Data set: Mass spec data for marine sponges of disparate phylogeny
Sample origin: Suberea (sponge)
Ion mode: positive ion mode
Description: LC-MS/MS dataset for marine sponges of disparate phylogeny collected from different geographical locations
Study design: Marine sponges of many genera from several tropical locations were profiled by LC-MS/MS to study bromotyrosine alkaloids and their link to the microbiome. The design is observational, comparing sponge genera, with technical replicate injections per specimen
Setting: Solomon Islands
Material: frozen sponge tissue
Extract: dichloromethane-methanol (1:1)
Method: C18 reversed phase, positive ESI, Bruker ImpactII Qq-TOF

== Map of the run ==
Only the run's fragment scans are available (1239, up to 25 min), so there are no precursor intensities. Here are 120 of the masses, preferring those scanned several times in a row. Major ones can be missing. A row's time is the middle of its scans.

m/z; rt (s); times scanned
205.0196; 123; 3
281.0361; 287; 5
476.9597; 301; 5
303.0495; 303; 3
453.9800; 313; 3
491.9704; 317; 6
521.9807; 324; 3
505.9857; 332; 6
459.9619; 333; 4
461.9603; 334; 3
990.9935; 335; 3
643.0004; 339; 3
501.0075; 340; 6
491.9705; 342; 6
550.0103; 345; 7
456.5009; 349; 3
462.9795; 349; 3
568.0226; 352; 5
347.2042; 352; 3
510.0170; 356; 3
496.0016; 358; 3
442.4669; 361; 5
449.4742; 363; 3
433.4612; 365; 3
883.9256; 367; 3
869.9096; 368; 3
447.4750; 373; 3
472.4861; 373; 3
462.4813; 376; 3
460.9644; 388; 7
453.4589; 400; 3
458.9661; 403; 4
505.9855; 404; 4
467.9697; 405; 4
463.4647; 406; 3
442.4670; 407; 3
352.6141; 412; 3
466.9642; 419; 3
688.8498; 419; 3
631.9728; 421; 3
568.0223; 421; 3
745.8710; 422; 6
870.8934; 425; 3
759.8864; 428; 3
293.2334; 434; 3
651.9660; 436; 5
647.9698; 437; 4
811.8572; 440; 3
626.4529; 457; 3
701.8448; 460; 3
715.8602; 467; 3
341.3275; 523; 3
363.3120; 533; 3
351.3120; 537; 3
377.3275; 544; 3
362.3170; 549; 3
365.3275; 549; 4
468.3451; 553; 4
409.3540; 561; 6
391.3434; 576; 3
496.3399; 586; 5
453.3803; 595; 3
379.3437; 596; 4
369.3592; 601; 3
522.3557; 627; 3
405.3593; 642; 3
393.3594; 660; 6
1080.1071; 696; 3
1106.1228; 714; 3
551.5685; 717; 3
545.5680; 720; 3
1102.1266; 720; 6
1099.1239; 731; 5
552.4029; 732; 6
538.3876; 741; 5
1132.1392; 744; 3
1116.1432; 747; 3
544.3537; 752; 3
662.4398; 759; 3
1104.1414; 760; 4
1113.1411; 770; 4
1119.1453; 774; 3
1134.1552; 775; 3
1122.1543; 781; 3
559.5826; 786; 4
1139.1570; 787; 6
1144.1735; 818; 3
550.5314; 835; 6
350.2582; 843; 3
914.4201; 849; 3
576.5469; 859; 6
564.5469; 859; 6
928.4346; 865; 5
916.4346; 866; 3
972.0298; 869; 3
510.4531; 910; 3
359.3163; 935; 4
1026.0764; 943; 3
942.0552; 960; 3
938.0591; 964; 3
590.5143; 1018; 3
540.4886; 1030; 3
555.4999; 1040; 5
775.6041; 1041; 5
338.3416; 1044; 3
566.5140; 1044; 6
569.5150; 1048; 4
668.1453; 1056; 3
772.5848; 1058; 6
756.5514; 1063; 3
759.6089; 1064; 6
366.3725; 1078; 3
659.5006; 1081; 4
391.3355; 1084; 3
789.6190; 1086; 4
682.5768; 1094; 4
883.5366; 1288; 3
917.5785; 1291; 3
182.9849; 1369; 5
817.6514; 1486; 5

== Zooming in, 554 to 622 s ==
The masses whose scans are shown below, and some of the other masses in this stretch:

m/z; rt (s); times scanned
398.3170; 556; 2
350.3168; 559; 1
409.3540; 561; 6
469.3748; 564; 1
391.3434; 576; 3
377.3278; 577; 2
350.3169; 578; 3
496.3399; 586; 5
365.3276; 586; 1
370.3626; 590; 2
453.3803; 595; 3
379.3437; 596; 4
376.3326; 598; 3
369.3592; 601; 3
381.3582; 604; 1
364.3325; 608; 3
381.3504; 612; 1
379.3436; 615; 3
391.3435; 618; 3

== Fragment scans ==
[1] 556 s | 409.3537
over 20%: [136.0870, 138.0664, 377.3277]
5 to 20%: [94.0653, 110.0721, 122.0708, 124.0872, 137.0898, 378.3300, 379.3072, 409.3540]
Ion formula probably C23H45N4O2+. Confidence 0.53.
Assigned peaks: 94.0653 C6H8N+; 110.0721 C5H8N3+; 122.0708 C6H8N3+; 124.0872 C6H10N3+; 136.0870 C7H10N3+; 138.0664 C6H8N3O+; 377.3277 C22H41N4O+ (loss of CH4O); 379.3072 C21H39N4O2+ (loss of C2H6); 409.3540 C23H45N4O2+ precursor

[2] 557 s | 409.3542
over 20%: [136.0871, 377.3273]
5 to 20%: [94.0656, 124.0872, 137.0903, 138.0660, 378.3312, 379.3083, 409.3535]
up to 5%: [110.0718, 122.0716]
Ion formula probably C23H45N4O2+. Confidence 0.53.
Assigned peaks: 94.0656 C6H8N+; 110.0718 C5H8N3+; 122.0716 C6H8N3+; 124.0872 C6H10N3+; 136.0871 C7H10N3+; 138.0660 C6H8N3O+; 377.3273 C22H41N4O+ (loss of CH4O); 379.3083 C21H39N4O2+ (loss of C2H6); 409.3535 C23H45N4O2+ precursor

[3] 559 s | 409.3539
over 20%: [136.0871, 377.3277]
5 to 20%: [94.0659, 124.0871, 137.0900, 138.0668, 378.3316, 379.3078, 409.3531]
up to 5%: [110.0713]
Ion formula probably C23H45N4O2+. Confidence 0.53.
Assigned peaks: 94.0659 C6H8N+; 110.0713 C5H8N3+; 124.0871 C6H10N3+; 136.0871 C7H10N3+; 138.0668 C6H8N3O+; 377.3277 C22H41N4O+ (loss of CH4O); 379.3078 C21H39N4O2+ (loss of C2H6); 409.3531 C23H45N4O2+ precursor

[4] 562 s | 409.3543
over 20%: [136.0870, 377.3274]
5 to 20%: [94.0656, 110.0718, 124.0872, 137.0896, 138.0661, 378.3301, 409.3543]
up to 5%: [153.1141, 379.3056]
Ion formula probably C23H45N4O2+. Confidence 0.53.
Assigned peaks: 94.0656 C6H8N+; 110.0718 C5H8N3+; 124.0872 C6H10N3+; 136.0870 C7H10N3+; 138.0661 C6H8N3O+; 377.3274 C22H41N4O+ (loss of CH4O); 409.3543 C23H45N4O2+ precursor

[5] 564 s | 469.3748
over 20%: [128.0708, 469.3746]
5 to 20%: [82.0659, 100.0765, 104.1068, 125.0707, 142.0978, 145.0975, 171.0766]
Ranked ion formulas (unconfirmed): C25H49N4O4+, score 0.59. If right, neutral C25H48N4O4, [M+H]+. Under C25H49N4O4+: fragment formulas: 171.0766 C7H11N2O3+, 145.0975 C6H13N2O2+, 142.0978 C6H12N3O+, 128.0708 C6H10NO2+, 125.0707 C6H9N2O+, 104.1068 C5H14NO+, 100.0765 C5H10NO+, 82.0659 C5H8N+.

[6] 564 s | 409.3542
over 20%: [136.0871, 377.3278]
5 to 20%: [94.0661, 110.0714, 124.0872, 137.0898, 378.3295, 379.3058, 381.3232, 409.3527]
Ion formula probably C23H45N4O2+. Confidence 0.53.
Assigned peaks: 94.0661 C6H8N+; 110.0714 C5H8N3+; 124.0872 C6H10N3+; 136.0871 C7H10N3+; 377.3278 C22H41N4O+ (loss of CH4O); 381.3232 C21H41N4O2+ (loss of C2H4); 409.3527 C23H45N4O2+ precursor

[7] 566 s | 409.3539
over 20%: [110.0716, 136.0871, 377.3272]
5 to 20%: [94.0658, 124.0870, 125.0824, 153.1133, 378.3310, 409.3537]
Ion formula probably C23H45N4O2+. Confidence 0.53.
Assigned peaks: 94.0658 C6H8N+; 110.0716 C5H8N3+; 124.0870 C6H10N3+; 125.0824 C5H9N4+; 136.0871 C7H10N3+; 153.1133 C7H13N4+; 377.3272 C22H41N4O+ (loss of CH4O); 409.3537 C23H45N4O2+ precursor

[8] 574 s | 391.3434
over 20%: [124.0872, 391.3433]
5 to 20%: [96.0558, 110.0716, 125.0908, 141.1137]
Ion formula probably C23H43N4O+. Confidence 0.65.
Chance of each structure for C23H42N4O [M+H]+: CCCCCCC=CCCCCCCCCC(=O)NCCCc1cnc(N)[nH]1 (in silico) 0.14; other 0.86
Assigned peaks: 96.0558 C4H6N3+; 110.0716 C5H8N3+; 124.0872 C6H10N3+; 141.1137 C6H13N4+; 391.3433 C23H43N4O+ precursor

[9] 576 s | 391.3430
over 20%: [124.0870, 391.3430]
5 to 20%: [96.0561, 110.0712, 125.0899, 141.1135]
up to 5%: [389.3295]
Ion formula probably C23H43N4O+. Confidence 0.65.
Chance of each structure for C23H42N4O [M+H]+: CCCCCCC=CCCCCCCCCC(=O)NCCCc1cnc(N)[nH]1 (in silico) 0.14; other 0.86
Assigned peaks: 96.0561 C4H6N3+; 110.0712 C5H8N3+; 124.0870 C6H10N3+; 141.1135 C6H13N4+; 391.3430 C23H43N4O+ precursor

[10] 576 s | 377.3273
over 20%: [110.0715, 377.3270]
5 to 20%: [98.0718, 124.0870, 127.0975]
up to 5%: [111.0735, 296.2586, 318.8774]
Ranked ion formulas (unconfirmed): C22H41N4O+, score 0.71. If right, neutral C22H40N4O, [M+H]+. Under C22H41N4O+: fragments: 127.0975 C5H11N4+, 124.0870 C6H10N3+, 110.0715 C5H8N3+, 98.0718 C4H8N3+.

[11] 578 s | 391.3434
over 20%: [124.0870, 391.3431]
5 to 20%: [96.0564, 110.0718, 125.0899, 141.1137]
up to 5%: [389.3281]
Ion formula probably C23H43N4O+. Confidence 0.65.
Chance of each structure for C23H42N4O [M+H]+: CCCCCCC=CCCCCCCCCC(=O)NCCCc1cnc(N)[nH]1 (in silico) 0.14; other 0.86
Assigned peaks: 96.0564 C4H6N3+; 110.0718 C5H8N3+; 124.0870 C6H10N3+; 141.1137 C6H13N4+; 391.3431 C23H43N4O+ precursor

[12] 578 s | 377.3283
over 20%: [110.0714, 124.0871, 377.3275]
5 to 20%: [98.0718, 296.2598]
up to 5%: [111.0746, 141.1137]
Fragments with one fitting formula: 124.0871 C6H10N3+, 110.0714 C5H8N3+, 98.0718 C4H8N3+. Ranked ion formulas (unconfirmed): C22H41N4O+, score 0.41.

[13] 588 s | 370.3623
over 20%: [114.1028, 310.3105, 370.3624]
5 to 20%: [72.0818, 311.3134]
Ion formula probably C21H45N4O+. What was isolated is the M+1 isotope of that ion. Confidence 0.61.

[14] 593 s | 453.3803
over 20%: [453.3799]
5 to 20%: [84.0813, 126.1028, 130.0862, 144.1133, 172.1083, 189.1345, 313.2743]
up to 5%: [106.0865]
Tentatively the lipid FA 18:1 amide of homoarginine (C25H48N4O3, [M+H]+). Confidence 0.64.
Assigned peaks: 84.0813 C5H10N+; 106.0865 C4H12NO2+; 126.1028 C6H12N3+; 130.0862 C6H12NO2+; 144.1133 C6H14N3O+; 172.1083 C7H14N3O2+; 189.1345 C7H17N4O2+; 313.2743 C19H37O3+ (loss of C6H12N4); 453.3799 C25H49N4O3+ precursor

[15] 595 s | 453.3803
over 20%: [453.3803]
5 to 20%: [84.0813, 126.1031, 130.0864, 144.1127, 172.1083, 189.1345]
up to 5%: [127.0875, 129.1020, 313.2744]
Tentatively the lipid FA 18:1 amide of homoarginine (C25H48N4O3, [M+H]+). Confidence 0.65.
Assigned peaks: 84.0813 C5H10N+; 126.1031 C6H12N3+; 127.0875 C6H11N2O+; 129.1020 C6H13N2O+; 130.0864 C6H12NO2+; 144.1127 C6H14N3O+; 172.1083 C7H14N3O2+; 189.1345 C7H17N4O2+; 313.2744 C19H37O3+ (loss of C6H12N4); 453.3803 C25H49N4O3+ precursor

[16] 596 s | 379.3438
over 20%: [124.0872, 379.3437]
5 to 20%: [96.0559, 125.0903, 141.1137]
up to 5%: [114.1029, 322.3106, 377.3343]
C22H43N4O+; most likely C22H42N4O as [M+H]+. No structure assigned. Confidence 0.97. Likely class: Fatty Acyls.
Chance of each structure for C22H42N4O [M+H]+: CCCCCCCCCCCCCCCC(=O)NCCCc1cnc(N)[nH]1 (in silico) 0.20; other 0.80
Assigned peaks: 96.0559 C4H6N3+; 114.1029 C5H12N3+; 124.0872 C6H10N3+; 141.1137 C6H13N4+; 322.3106 C21H40NO+ (loss of CH3N3); 379.3437 C22H43N4O+ precursor

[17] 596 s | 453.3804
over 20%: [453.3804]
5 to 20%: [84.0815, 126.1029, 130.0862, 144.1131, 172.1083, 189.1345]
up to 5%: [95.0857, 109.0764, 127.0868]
Tentatively the lipid FA 18:1 amide of homoarginine (C25H48N4O3, [M+H]+). Confidence 0.65.
Assigned peaks: 84.0815 C5H10N+; 95.0857 C7H11+; 109.0764 C6H9N2+; 126.1029 C6H12N3+; 127.0868 C6H11N2O+; 130.0862 C6H12NO2+; 144.1131 C6H14N3O+; 172.1083 C7H14N3O2+; 189.1345 C7H17N4O2+; 453.3804 C25H49N4O3+ precursor

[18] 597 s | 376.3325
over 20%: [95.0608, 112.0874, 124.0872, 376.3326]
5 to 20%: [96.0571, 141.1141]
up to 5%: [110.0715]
Tentatively the lipid FA 18:1 amide of histamine (C23H41N3O, [M+H]+). Confidence 0.65.
Assigned peaks: 95.0608 C5H7N2+; 110.0715 C5H8N3+; 112.0874 C5H10N3+; 124.0872 C6H10N3+; 376.3326 C23H42N3O+ precursor

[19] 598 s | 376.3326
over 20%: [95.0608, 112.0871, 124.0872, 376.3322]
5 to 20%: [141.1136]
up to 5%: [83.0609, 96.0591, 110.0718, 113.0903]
Tentatively the lipid FA 18:1 amide of histamine (C23H41N3O, [M+H]+). Confidence 0.65.
Assigned peaks: 83.0609 C4H7N2+; 95.0608 C5H7N2+; 112.0871 C5H10N3+; 124.0872 C6H10N3+; 376.3322 C23H42N3O+ precursor

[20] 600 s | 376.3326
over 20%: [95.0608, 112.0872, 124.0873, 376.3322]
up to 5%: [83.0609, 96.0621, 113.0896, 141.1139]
Tentatively the lipid FA 18:1 amide of histamine (C23H41N3O, [M+H]+). Confidence 0.64.
Assigned peaks: 83.0609 C4H7N2+; 95.0608 C5H7N2+; 112.0872 C5H10N3+; 124.0873 C6H10N3+; 376.3322 C23H42N3O+ precursor

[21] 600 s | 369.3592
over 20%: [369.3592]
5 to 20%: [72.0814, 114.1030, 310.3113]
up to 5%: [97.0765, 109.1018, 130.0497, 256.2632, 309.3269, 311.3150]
[M+H]+ of C21H44N4O; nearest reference CCCCCCCCCCCCCCCC(=O)NCCCCN=C(N)N, or a close isomer. The spectrum does not place double bonds or branches.
Assigned peaks: 72.0814 C4H10N+; 97.0765 C5H9N2+; 114.1030 C5H12N3+; 309.3269 C20H41N2+ (loss of CH4N2O); 310.3113 C20H40NO+ (loss of CH5N3); 369.3592 C21H45N4O+ precursor

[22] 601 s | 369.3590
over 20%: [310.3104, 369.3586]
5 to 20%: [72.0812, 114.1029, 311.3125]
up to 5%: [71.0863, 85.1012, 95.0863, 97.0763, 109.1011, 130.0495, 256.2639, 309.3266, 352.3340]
C21H45N4O+; most likely C21H44N4O as [M+H]+. No structure assigned. Confidence 0.97. Likely class: Carboximidic acids and derivatives.
Chance of each structure for C21H44N4O [M+H]+: N-[4-(diaminomethylideneamino)butyl]hexadecanamide, CCCCCCCCCCCCCCCC(=O)NCCCCN=C(N)N 0.18; other 0.82
Assigned peaks: 71.0863 C5H11+; 72.0812 C4H10N+; 85.1012 C6H13+; 95.0863 C7H11+; 97.0763 C5H9N2+; 109.1011 C8H13+; 114.1029 C5H12N3+; 256.2639 C16H34NO+ (loss of C5H11N3); 309.3266 C20H41N2+ (loss of CH4N2O); 310.3104 C20H40NO+ (loss of CH5N3); 352.3340 C21H42N3O+ (loss of NH3); 369.3586 C21H45N4O+ precursor

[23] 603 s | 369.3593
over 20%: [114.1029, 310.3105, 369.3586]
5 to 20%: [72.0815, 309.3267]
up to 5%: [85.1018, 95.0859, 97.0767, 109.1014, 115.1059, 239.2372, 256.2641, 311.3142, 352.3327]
C21H45N4O+; most likely C21H44N4O as [M+H]+. No structure assigned. Confidence 0.97. Likely class: Carboximidic acids and derivatives.
Chance of each structure for C21H44N4O [M+H]+: N-[4-(diaminomethylideneamino)butyl]hexadecanamide, CCCCCCCCCCCCCCCC(=O)NCCCCN=C(N)N 0.18; other 0.82
Assigned peaks: 72.0815 C4H10N+; 85.1018 C6H13+; 95.0859 C7H11+; 97.0767 C5H9N2+; 109.1014 C8H13+; 114.1029 C5H12N3+; 239.2372 C16H31O+ (loss of C5H14N4); 256.2641 C16H34NO+ (loss of C5H11N3); 309.3267 C20H41N2+ (loss of CH4N2O); 310.3105 C20H40NO+ (loss of CH5N3); 352.3327 C21H42N3O+ (loss of NH3); 369.3586 C21H45N4O+ precursor

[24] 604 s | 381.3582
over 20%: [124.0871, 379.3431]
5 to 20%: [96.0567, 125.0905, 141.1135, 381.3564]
Ion formula probably C22H45N4O+. Another ion of the same compound would help confirm this. Confidence 0.55.
Assigned peaks: 96.0567 C4H6N3+; 124.0871 C6H10N3+; 141.1135 C6H13N4+; 381.3564 C22H45N4O+ precursor

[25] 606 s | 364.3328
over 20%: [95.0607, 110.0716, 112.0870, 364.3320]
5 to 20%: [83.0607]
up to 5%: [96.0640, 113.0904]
C22H42N3O+; most likely C22H41N3O as [M+H]+. No structure assigned. Confidence 0.99. Likely class: Fatty Acyls.
Assigned peaks: 83.0607 C4H7N2+; 95.0607 C5H7N2+; 110.0716 C5H8N3+; 112.0870 C5H10N3+; 364.3320 C22H42N3O+ precursor

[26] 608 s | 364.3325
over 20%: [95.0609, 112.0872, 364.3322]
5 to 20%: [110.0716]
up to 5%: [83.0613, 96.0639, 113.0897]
C22H42N3O+; most likely C22H41N3O as [M+H]+. No structure assigned. Confidence 0.99. Likely class: Fatty Acyls.
Assigned peaks: 83.0613 C4H7N2+; 95.0609 C5H7N2+; 110.0716 C5H8N3+; 112.0872 C5H10N3+; 364.3322 C22H42N3O+ precursor

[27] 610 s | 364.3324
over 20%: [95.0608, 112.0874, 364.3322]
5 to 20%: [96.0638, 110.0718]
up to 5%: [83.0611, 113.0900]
C22H42N3O+; most likely C22H41N3O as [M+H]+. No structure assigned. Confidence 0.99. Likely class: Fatty Acyls.
Assigned peaks: 83.0611 C4H7N2+; 95.0608 C5H7N2+; 110.0718 C5H8N3+; 112.0874 C5H10N3+; 364.3322 C22H42N3O+ precursor

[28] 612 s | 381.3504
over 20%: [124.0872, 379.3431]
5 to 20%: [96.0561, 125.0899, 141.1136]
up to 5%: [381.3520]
C22H43N4O+; most likely C22H42N4O as [M+H]+. No structure assigned. What was isolated is the M+2 isotope of that ion. Confidence 0.74.

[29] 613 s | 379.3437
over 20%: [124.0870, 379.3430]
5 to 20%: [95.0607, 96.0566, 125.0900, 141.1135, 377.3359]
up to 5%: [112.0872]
C22H43N4O+; most likely C22H42N4O as [M+H]+. No structure assigned. Confidence 0.97. Likely class: Fatty Acyls.
Chance of each structure for C22H42N4O [M+H]+: CCCCCCCCCCCCCCCC(=O)NCCCc1cnc(N)[nH]1 (in silico) 0.20; other 0.80
Assigned peaks: 95.0607 C5H7N2+; 96.0566 C4H6N3+; 112.0872 C5H10N3+; 124.0870 C6H10N3+; 141.1135 C6H13N4+

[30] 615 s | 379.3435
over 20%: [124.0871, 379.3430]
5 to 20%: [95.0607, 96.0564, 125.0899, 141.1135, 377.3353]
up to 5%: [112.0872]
C22H43N4O+; most likely C22H42N4O as [M+H]+. No structure assigned. Confidence 0.97. Likely class: Fatty Acyls.
Chance of each structure for C22H42N4O [M+H]+: CCCCCCCCCCCCCCCC(=O)NCCCc1cnc(N)[nH]1 (in silico) 0.20; other 0.80
Assigned peaks: 95.0607 C5H7N2+; 96.0564 C4H6N3+; 124.0871 C6H10N3+; 141.1135 C6H13N4+; 379.3430 C22H43N4O+ precursor

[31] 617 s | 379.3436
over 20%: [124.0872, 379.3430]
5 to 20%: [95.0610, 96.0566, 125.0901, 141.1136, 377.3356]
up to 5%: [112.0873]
C22H43N4O+; most likely C22H42N4O as [M+H]+. No structure assigned. Confidence 0.97. Likely class: Fatty Acyls.
Chance of each structure for C22H42N4O [M+H]+: CCCCCCCCCCCCCCCC(=O)NCCCc1cnc(N)[nH]1 (in silico) 0.20; other 0.80
Assigned peaks: 95.0610 C5H7N2+; 96.0566 C4H6N3+; 124.0872 C6H10N3+; 141.1136 C6H13N4+

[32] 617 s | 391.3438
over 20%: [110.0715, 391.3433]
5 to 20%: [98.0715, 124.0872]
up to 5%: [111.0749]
C23H43N4O+; most likely C23H42N4O as [M+H]+. No structure assigned. Confidence 0.93.
Chance of each structure for C23H42N4O [M+H]+: CCCCCCCCC=CCCCCCCCC(=O)NCCc1cnc(N)[nH]1 (in silico) 0.18; other 0.82
Assigned peaks: 98.0715 C4H8N3+; 110.0715 C5H8N3+; 124.0872 C6H10N3+; 391.3433 C23H43N4O+ precursor

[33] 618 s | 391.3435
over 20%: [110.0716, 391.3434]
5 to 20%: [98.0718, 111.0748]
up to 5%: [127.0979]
C23H43N4O+; most likely C23H42N4O as [M+H]+. No structure assigned. Confidence 0.93.
Chance of each structure for C23H42N4O [M+H]+: CCCCCCCCC=CCCCCCCCC(=O)NCCc1cnc(N)[nH]1 (in silico) 0.18; other 0.82
Assigned peaks: 98.0718 C4H8N3+; 110.0716 C5H8N3+; 127.0979 C5H11N4+; 391.3434 C23H43N4O+ precursor

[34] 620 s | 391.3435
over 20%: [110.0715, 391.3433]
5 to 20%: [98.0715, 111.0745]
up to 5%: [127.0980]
C23H43N4O+; most likely C23H42N4O as [M+H]+. No structure assigned. Confidence 0.93.
Chance of each structure for C23H42N4O [M+H]+: CCCCCCCCC=CCCCCCCCC(=O)NCCc1cnc(N)[nH]1 (in silico) 0.18; other 0.82
Assigned peaks: 98.0715 C4H8N3+; 110.0715 C5H8N3+; 391.3433 C23H43N4O+ precursor

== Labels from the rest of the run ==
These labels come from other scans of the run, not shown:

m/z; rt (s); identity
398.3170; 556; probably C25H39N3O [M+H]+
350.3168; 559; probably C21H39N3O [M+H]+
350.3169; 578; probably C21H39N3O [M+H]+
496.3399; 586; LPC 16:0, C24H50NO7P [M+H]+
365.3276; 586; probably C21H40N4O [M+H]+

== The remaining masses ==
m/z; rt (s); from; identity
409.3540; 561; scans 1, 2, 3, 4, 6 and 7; tentatively C23H45N4O2+
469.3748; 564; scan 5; unknown
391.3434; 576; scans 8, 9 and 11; tentatively C23H43N4O+
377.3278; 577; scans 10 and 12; unknown
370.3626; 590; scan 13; perhaps an isotope peak of C21H45N4O+
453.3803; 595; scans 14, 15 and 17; tentatively FA 18:1 amide of homoarginine, C25H48N4O3 [M+H]+
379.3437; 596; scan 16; probably C22H42N4O [M+H]+
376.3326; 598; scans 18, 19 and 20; tentatively FA 18:1 amide of histamine, C23H41N3O [M+H]+
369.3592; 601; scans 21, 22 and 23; tentatively CCCCCCCCCCCCCCCC(=O)NCCCCN=C(N)N or an isomer, C21H44N4O [M+H]+
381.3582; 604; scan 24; tentatively C22H45N4O+
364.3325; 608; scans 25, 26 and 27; probably C22H41N3O [M+H]+
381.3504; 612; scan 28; perhaps an isotope peak of C22H43N4O+
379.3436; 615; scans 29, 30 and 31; probably C22H42N4O [M+H]+
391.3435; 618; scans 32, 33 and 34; probably C23H42N4O [M+H]+